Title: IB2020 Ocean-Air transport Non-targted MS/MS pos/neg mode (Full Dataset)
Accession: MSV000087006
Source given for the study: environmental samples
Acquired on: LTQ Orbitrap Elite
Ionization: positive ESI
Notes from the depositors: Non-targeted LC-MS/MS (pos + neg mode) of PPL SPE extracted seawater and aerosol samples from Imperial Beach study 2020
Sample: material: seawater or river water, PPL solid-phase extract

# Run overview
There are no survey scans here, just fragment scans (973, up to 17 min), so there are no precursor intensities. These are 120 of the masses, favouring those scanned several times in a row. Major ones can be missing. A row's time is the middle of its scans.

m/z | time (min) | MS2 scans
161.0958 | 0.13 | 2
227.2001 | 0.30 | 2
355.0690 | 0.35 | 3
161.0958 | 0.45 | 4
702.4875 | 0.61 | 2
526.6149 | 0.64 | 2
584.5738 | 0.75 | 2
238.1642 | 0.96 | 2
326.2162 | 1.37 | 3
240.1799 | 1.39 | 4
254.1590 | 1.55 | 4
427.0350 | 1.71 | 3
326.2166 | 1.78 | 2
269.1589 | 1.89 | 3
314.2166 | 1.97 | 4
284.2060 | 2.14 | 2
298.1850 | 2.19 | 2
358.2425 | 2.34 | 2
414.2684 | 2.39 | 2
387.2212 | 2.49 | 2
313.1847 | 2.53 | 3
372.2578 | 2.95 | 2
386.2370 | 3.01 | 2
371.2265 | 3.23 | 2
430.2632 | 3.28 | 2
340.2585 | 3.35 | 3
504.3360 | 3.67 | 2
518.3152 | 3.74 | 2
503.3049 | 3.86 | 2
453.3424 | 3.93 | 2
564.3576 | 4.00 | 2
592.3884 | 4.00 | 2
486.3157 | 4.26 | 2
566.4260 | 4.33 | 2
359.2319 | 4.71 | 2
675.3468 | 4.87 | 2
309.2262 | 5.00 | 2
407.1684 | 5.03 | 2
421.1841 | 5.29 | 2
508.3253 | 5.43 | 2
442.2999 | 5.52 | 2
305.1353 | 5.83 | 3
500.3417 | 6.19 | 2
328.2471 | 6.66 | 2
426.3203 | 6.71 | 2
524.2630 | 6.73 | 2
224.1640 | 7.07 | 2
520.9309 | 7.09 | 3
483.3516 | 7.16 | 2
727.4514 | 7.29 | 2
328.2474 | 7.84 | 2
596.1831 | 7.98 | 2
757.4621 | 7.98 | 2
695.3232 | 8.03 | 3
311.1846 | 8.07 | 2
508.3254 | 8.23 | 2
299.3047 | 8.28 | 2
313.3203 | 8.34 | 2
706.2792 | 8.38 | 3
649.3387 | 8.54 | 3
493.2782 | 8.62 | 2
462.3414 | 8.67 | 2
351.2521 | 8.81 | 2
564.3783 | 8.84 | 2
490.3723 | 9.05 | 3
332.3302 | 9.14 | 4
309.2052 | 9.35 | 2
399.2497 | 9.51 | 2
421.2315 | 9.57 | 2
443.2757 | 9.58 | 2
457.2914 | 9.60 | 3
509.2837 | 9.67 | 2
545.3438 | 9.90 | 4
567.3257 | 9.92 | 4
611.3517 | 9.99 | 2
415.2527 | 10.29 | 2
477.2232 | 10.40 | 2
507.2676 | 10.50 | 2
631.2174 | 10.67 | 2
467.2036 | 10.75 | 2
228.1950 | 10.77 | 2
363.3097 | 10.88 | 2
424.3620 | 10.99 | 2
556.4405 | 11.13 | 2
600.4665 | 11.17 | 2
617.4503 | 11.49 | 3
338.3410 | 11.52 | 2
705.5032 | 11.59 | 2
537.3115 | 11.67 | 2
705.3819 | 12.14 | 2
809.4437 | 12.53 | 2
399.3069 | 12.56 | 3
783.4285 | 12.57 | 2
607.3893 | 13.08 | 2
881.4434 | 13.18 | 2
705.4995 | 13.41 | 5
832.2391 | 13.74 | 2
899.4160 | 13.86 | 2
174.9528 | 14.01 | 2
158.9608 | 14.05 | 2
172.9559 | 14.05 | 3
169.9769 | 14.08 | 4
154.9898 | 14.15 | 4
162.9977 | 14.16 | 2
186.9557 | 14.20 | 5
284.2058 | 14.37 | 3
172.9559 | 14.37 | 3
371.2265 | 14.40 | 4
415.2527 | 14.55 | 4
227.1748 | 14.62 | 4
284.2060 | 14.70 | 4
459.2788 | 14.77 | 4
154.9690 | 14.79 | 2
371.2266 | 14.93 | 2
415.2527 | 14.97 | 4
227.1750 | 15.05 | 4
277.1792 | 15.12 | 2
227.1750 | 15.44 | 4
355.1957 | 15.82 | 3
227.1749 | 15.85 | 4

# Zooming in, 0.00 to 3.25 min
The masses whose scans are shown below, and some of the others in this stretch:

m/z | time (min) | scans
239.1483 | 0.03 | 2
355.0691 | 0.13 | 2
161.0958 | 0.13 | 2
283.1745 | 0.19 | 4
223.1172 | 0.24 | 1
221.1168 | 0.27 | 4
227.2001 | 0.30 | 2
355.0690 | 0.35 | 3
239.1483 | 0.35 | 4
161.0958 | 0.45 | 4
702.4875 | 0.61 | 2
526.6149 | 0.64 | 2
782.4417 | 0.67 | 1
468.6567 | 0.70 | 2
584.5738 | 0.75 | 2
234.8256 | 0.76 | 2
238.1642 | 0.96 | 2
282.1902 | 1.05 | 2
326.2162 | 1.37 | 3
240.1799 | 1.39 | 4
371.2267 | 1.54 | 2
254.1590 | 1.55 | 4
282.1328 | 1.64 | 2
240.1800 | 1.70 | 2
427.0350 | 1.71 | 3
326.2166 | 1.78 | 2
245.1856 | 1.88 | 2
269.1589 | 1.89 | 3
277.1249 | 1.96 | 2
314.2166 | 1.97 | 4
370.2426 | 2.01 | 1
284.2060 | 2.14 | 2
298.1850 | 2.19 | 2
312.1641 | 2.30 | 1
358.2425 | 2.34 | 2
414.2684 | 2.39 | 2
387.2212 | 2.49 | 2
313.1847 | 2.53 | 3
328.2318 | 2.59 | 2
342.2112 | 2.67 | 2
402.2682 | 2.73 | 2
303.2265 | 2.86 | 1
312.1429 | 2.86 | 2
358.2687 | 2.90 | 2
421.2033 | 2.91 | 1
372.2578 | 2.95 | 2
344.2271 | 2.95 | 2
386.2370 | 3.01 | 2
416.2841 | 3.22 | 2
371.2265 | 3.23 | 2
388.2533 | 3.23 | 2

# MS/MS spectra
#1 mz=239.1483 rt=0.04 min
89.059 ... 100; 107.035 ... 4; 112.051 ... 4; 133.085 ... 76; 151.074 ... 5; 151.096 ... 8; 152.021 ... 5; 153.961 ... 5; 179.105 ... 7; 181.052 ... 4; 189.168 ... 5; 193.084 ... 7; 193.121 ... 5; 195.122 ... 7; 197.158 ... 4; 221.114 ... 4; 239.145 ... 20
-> [M+H]+ of C10H22O6; best candidate, uncertain: pentaethylene glycol, OCCOCCOCCOCCOCCO. (p = 0.59). Likely class: Organooxygen compounds.
Peaks: 89.059 C4H9O2+; 133.085 C6H13O3+; 151.074 C9H11O2+; 151.096 C6H15O4+ loss of C4H8O2; 195.122 C8H19O5+ loss of C2H4O; 239.145 C10H23O6+ (precursor)
Chance of each structure for C10H22O6 [M+H]+: 0.59 pentaethylene glycol, OCCOCCOCCOCCOCCO; 0.41 something else

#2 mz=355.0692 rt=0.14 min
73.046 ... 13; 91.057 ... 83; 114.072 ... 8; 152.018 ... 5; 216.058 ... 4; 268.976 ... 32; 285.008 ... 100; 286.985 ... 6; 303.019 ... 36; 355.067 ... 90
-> Likely siloxane background ion. (p = 0.95)

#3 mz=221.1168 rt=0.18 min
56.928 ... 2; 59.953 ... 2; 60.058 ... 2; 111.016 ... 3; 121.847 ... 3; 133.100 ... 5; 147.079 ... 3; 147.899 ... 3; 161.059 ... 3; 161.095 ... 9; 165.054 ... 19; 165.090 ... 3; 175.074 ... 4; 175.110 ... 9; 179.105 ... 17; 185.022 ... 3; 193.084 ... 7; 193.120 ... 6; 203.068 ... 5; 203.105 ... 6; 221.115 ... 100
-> Ion C13H17O3+, likely [M+H]+ of C13H16O3; structure open. (p = 0.77).
Peaks: 133.100 C10H13+ loss of C3H4O3; 147.079 C10H11O+ loss of C3H6O2; 161.059 C10H9O2+ loss of C3H8O; 161.095 C11H13O+ loss of C2H4O2; 165.054 C9H9O3+ loss of C4H8; 165.090 C10H13O2+ loss of C3H4O; 175.074 C11H11O2+ loss of C2H6O; 175.110 C12H15O+ loss of CH2O2; 179.105 C11H15O2+ loss of C2H2O; 193.084 C11H13O3+ loss of C2H4; 193.120 C12H17O2+ loss of CO; 203.105 C13H15O2+ loss of H2O; 221.115 C13H17O3+ (precursor)

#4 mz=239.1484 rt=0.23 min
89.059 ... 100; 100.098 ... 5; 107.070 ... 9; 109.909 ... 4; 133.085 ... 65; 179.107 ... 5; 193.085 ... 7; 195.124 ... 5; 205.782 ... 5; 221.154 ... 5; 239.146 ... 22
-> [M+H]+ of C10H22O6; best candidate, uncertain: pentaethylene glycol, OCCOCCOCCOCCOCCO. (p = 0.60).
Peaks: 89.059 C4H9O2+; 107.070 C4H11O3+; 133.085 C6H13O3+; 239.146 C10H23O6+ (precursor)
Chance of each structure for C10H22O6 [M+H]+: 0.60 pentaethylene glycol, OCCOCCOCCOCCOCCO; 0.40 something else

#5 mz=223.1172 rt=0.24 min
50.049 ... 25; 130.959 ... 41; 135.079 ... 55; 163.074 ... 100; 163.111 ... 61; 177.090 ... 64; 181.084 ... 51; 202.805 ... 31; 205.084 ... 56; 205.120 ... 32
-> Fragments with one fitting formula: 163.111 C11H15O+.

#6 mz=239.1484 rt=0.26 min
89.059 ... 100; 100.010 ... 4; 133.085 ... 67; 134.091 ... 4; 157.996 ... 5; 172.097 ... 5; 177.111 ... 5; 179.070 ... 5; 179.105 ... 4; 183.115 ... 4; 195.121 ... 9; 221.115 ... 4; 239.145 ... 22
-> [M+H]+ of C10H22O6; best candidate, uncertain: pentaethylene glycol, OCCOCCOCCOCCOCCO. (p = 0.60). Likely class: Organooxygen compounds.
Peaks: 89.059 C4H9O2+; 133.085 C6H13O3+; 177.111 C8H17O4+ loss of C2H6O2; 195.121 C8H19O5+ loss of C2H4O; 239.145 C10H23O6+ (precursor)
Chance of each structure for C10H22O6 [M+H]+: 0.60 pentaethylene glycol, OCCOCCOCCOCCOCCO; 0.40 something else

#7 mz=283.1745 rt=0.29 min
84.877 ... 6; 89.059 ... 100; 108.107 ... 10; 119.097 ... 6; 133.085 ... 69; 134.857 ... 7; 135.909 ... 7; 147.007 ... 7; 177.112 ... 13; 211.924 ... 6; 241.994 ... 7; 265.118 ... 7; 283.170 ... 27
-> Likely Hexaethylene glycol, OCCOCCOCCOCCOCCOCCO or a close isomer (C12H26O7, [M+H]+). (p = 0.79).
Peaks: 89.059 C4H9O2+; 133.085 C6H13O3+; 177.112 C8H17O4+; 283.170 C12H27O7+ (precursor)
Chance of each structure for C12H26O7 [M+H]+: 0.43 Hexaethylene glycol, OCCOCCOCCOCCOCCOCCO; 0.57 something else

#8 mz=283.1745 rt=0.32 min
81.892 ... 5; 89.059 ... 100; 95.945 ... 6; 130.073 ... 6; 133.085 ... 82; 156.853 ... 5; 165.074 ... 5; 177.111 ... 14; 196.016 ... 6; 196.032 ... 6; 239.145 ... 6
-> Likely Hexaethylene glycol, OCCOCCOCCOCCOCCOCCO or a close isomer (C12H26O7, [M+H]+). (p = 0.79).
Peaks: 89.059 C4H9O2+; 133.085 C6H13O3+; 165.074 C6H13O5+; 177.111 C8H17O4+
Chance of each structure for C12H26O7 [M+H]+: 0.44 Hexaethylene glycol, OCCOCCOCCOCCOCCOCCO; 0.56 something else

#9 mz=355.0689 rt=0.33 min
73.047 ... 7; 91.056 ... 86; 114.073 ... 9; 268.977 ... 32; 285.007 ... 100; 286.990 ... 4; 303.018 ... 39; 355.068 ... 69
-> Likely siloxane background ion. (p = 0.95)

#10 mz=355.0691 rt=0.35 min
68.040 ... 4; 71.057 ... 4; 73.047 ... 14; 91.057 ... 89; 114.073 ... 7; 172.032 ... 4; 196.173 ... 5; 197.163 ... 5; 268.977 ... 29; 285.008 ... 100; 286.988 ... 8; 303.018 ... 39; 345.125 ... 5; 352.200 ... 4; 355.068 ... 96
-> Likely siloxane background ion. (p = 0.95)

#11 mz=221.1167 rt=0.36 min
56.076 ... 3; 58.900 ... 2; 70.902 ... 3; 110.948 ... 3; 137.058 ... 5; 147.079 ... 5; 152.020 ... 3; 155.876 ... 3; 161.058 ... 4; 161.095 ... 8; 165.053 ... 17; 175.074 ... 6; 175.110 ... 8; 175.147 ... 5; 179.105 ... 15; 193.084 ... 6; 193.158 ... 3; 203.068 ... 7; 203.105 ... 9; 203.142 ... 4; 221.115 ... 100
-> Ion C13H17O3+, likely [M+H]+ of C13H16O3; structure open. (p = 0.75).
Peaks: 137.058 C8H9O2+ loss of C5H8O; 147.079 C10H11O+ loss of C3H6O2; 161.058 C10H9O2+ loss of C3H8O; 161.095 C11H13O+ loss of C2H4O2; 165.053 C9H9O3+ loss of C4H8; 175.074 C11H11O2+ loss of C2H6O; 175.110 C12H15O+ loss of CH2O2; 179.105 C11H15O2+ loss of C2H2O; 193.084 C11H13O3+ loss of C2H4; 203.105 C13H15O2+ loss of H2O; 221.115 C13H17O3+ (precursor)

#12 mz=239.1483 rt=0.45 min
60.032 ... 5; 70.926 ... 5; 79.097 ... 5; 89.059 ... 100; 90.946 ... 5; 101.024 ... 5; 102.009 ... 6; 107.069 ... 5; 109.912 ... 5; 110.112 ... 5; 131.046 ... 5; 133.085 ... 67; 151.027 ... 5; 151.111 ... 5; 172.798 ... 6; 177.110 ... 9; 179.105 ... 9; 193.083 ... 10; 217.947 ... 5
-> [M+H]+ of C10H22O6; best candidate, uncertain: pentaethylene glycol, OCCOCCOCCOCCOCCO. (p = 0.68).
Peaks: 89.059 C4H9O2+; 107.069 C4H11O3+; 133.085 C6H13O3+
Chance of each structure for C10H22O6 [M+H]+: 0.68 pentaethylene glycol, OCCOCCOCCOCCOCCO; 0.32 something else

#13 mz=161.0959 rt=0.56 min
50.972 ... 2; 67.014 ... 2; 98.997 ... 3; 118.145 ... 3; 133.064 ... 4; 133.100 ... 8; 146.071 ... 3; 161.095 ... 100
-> Ion formula probably C11H13O+. (p = 0.88).
Peaks: 133.064 C9H9O+ loss of C2H4; 133.100 C10H13+ loss of CO; 146.071 C10H10O+•; 161.095 C11H13O+ (precursor)
Chance of each structure for C11H12O [M+H]+: 0.42 3-ethyl-6H-cyclohepta[b]furan, CCc1coc2c1C=CCC=C2; 0.07 7-methyl-1-methylidene-5,6-dihydro-4H-inden-2-one, C=C1C(=O)C=C2CCCC(C)=C12; 0.06 2-propan-2-yl-6aH-pentalen-1-one, CC(C)C1=CC2=CC=CC2C1=O; 0.45 something else

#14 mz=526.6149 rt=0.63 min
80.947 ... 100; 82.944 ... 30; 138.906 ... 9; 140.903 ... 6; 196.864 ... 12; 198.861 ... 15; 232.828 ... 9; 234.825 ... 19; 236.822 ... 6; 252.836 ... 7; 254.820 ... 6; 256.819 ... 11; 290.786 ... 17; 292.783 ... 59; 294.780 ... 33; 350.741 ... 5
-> Likely inorganic or metal-containing ion. (p = 0.80)

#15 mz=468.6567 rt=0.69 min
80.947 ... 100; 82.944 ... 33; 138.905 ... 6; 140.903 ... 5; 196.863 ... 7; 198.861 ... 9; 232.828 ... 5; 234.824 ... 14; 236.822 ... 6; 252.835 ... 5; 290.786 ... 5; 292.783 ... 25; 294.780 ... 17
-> Likely inorganic or metal-containing ion. (p = 0.80)

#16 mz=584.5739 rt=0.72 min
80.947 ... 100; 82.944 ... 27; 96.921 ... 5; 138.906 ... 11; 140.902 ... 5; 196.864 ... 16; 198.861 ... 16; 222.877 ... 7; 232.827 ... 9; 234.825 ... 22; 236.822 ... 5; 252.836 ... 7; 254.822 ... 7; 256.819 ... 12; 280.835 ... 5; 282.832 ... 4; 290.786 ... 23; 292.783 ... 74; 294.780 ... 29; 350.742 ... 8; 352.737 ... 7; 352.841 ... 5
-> Likely inorganic or metal-containing ion. (p = 0.80)

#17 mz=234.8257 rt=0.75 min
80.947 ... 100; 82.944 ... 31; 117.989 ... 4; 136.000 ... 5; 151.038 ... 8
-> Likely inorganic or metal-containing ion. (p = 0.80)

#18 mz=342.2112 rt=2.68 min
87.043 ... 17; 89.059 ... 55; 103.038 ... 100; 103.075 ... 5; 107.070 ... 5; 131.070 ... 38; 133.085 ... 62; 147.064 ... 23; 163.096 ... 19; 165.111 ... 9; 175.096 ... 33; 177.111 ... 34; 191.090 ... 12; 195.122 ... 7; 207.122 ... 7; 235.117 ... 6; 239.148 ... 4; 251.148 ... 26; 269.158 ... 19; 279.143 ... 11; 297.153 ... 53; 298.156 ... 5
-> Tentatively CCOC(=O)COCCOCCOCCOCCOCCO or a related isomer (C14H28O8, [M+NH4]+). (p = 0.51).
Peaks: 87.043 C4H7O2+; 89.059 C4H9O2+; 103.038 C4H7O3+; 103.075 C5H11O2+; 107.070 C4H11O3+; 131.070 C6H11O3+; 133.085 C6H13O3+; 147.064 C6H11O4+; 163.096 C7H15O4+; 165.111 C7H17O4+; 175.096 C8H15O4+; 177.111 C8H17O4+; 195.122 C8H19O5+; 207.122 C9H19O5+; 239.148 C10H23O6+; 251.148 C11H23O6+ loss of C3H9NO2; 269.158 C11H25O7+ loss of C3H7NO; 279.143 C12H23O7+; 297.153 C12H25O8+ loss of C2H7N
Chance of each structure for C14H28O8 [M+NH4]+: 0.42 CCOC(=O)COCCOCCOCCOCCOCCO; 0.58 something else

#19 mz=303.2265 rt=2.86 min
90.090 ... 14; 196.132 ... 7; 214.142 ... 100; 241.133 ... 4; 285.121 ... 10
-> Fragments with one fitting formula: 90.090 C4H12NO+. Ranked ion formulas (unconfirmed): C15H31N2O4+ 0.11.

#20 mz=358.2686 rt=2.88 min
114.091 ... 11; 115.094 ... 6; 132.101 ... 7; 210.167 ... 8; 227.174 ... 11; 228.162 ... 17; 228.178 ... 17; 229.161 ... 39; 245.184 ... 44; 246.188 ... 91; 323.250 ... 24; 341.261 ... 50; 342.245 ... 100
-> Ion formula probably C18H36N3O4+. Much of the strong signal is not assigned to this ion.

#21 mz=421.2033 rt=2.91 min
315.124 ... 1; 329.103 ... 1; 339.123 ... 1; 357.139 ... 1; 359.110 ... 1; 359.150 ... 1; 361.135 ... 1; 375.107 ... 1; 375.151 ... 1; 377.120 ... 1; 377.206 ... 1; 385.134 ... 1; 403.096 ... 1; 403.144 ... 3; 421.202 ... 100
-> Ion formula probably C17H34NaO10+. This ion alone may not settle the call.

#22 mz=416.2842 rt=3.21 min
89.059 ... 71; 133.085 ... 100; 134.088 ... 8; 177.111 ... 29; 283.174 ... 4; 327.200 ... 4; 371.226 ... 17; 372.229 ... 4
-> Ion C18H42NO9+, likely [M+NH4]+ of C18H38O9; structure open. (p = 0.84). Likely class: Organooxygen compounds.
Peaks: 89.059 C4H9O2+; 133.085 C6H13O3+; 177.111 C8H17O4+; 283.174 C12H27O7+; 327.200 C14H31O8+ loss of C4H11NO; 371.226 C16H35O9+ loss of C2H7N
Chance of each structure for C18H38O9 [M+NH4]+: 0.41 3,6,9,12,15,18,21,24-octaoxahexacosan-1-ol, CCOCCOCCOCCOCCOCCOCCOCCOCCO; 0.59 something else

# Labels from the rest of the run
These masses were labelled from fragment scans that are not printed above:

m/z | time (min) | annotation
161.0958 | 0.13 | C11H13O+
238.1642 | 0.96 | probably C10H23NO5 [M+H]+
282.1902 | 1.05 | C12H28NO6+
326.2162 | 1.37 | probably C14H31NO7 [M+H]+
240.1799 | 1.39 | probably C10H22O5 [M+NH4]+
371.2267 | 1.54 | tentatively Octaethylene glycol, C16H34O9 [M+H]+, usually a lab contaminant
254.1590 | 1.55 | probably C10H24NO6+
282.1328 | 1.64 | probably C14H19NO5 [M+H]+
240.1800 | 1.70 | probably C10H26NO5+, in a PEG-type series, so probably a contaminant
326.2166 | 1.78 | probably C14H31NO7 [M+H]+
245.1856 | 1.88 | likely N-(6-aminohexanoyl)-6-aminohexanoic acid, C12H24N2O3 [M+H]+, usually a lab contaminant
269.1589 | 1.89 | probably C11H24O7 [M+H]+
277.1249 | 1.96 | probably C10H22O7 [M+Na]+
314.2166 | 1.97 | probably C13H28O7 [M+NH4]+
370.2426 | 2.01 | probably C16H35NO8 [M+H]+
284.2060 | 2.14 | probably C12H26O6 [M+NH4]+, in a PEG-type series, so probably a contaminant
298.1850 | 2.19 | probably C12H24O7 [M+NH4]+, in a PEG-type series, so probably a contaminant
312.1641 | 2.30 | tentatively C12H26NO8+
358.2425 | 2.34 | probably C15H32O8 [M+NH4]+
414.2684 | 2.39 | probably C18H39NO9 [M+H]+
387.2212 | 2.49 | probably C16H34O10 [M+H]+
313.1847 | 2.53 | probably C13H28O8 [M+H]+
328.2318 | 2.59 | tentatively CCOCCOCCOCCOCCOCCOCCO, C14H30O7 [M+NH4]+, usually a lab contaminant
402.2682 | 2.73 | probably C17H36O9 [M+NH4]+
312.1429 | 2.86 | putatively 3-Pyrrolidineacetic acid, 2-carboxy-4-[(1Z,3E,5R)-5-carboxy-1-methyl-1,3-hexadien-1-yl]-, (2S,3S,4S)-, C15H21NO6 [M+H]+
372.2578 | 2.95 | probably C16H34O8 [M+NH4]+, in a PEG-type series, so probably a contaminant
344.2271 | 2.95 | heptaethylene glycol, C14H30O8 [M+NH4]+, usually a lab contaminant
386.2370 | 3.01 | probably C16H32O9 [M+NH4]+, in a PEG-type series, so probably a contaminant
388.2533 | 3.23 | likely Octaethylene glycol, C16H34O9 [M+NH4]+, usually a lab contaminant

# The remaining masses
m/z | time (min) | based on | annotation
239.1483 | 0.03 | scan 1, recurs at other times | tentatively pentaethylene glycol, C10H22O6 [M+H]+, usually a lab contaminant (perhaps background, or a peak's tail)
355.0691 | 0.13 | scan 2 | probably a siloxane background ion
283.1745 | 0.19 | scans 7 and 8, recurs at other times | likely Hexaethylene glycol or an isomer, C12H26O7 [M+H]+, usually a lab contaminant (perhaps background, or a peak's tail)
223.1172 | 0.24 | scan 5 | no label
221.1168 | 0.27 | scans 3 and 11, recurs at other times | probably C13H16O3 [M+H]+ (perhaps background, or a peak's tail)
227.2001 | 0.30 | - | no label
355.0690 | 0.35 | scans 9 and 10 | probably a siloxane background ion
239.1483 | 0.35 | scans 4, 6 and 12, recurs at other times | tentatively pentaethylene glycol, C10H22O6 [M+H]+, usually a lab contaminant (perhaps background, or a peak's tail)
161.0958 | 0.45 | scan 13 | tentatively C11H13O+
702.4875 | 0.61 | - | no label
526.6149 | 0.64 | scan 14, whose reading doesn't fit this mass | no label
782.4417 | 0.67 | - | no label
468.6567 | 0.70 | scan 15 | probably an inorganic or metal-containing ion
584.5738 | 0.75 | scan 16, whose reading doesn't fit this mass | no label
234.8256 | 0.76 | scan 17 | probably an inorganic or metal-containing ion
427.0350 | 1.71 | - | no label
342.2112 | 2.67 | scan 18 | tentatively CCOC(=O)COCCOCCOCCOCCOCCO or an isomer, C14H28O8 [M+NH4]+, usually a lab contaminant
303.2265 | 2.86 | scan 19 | no label
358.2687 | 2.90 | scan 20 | tentatively C18H36N3O4+ (the spectrum may be mixed)
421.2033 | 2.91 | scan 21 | tentatively C17H34NaO10+
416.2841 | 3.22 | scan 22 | probably C18H38O9 [M+NH4]+, in a PEG-type series, so probably a contaminant
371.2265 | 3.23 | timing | probably [M+H]+ of the molecule that gives 388.2533 (likely Octaethylene glycol), usually a lab contaminant

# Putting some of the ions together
- At 3.23 min, 2 masses probably come from one molecule, likely Octaethylene glycol (C16H34O9), usually a lab contaminant: 388.2533 [M+NH4]+ and 371.2265 [M+H]+.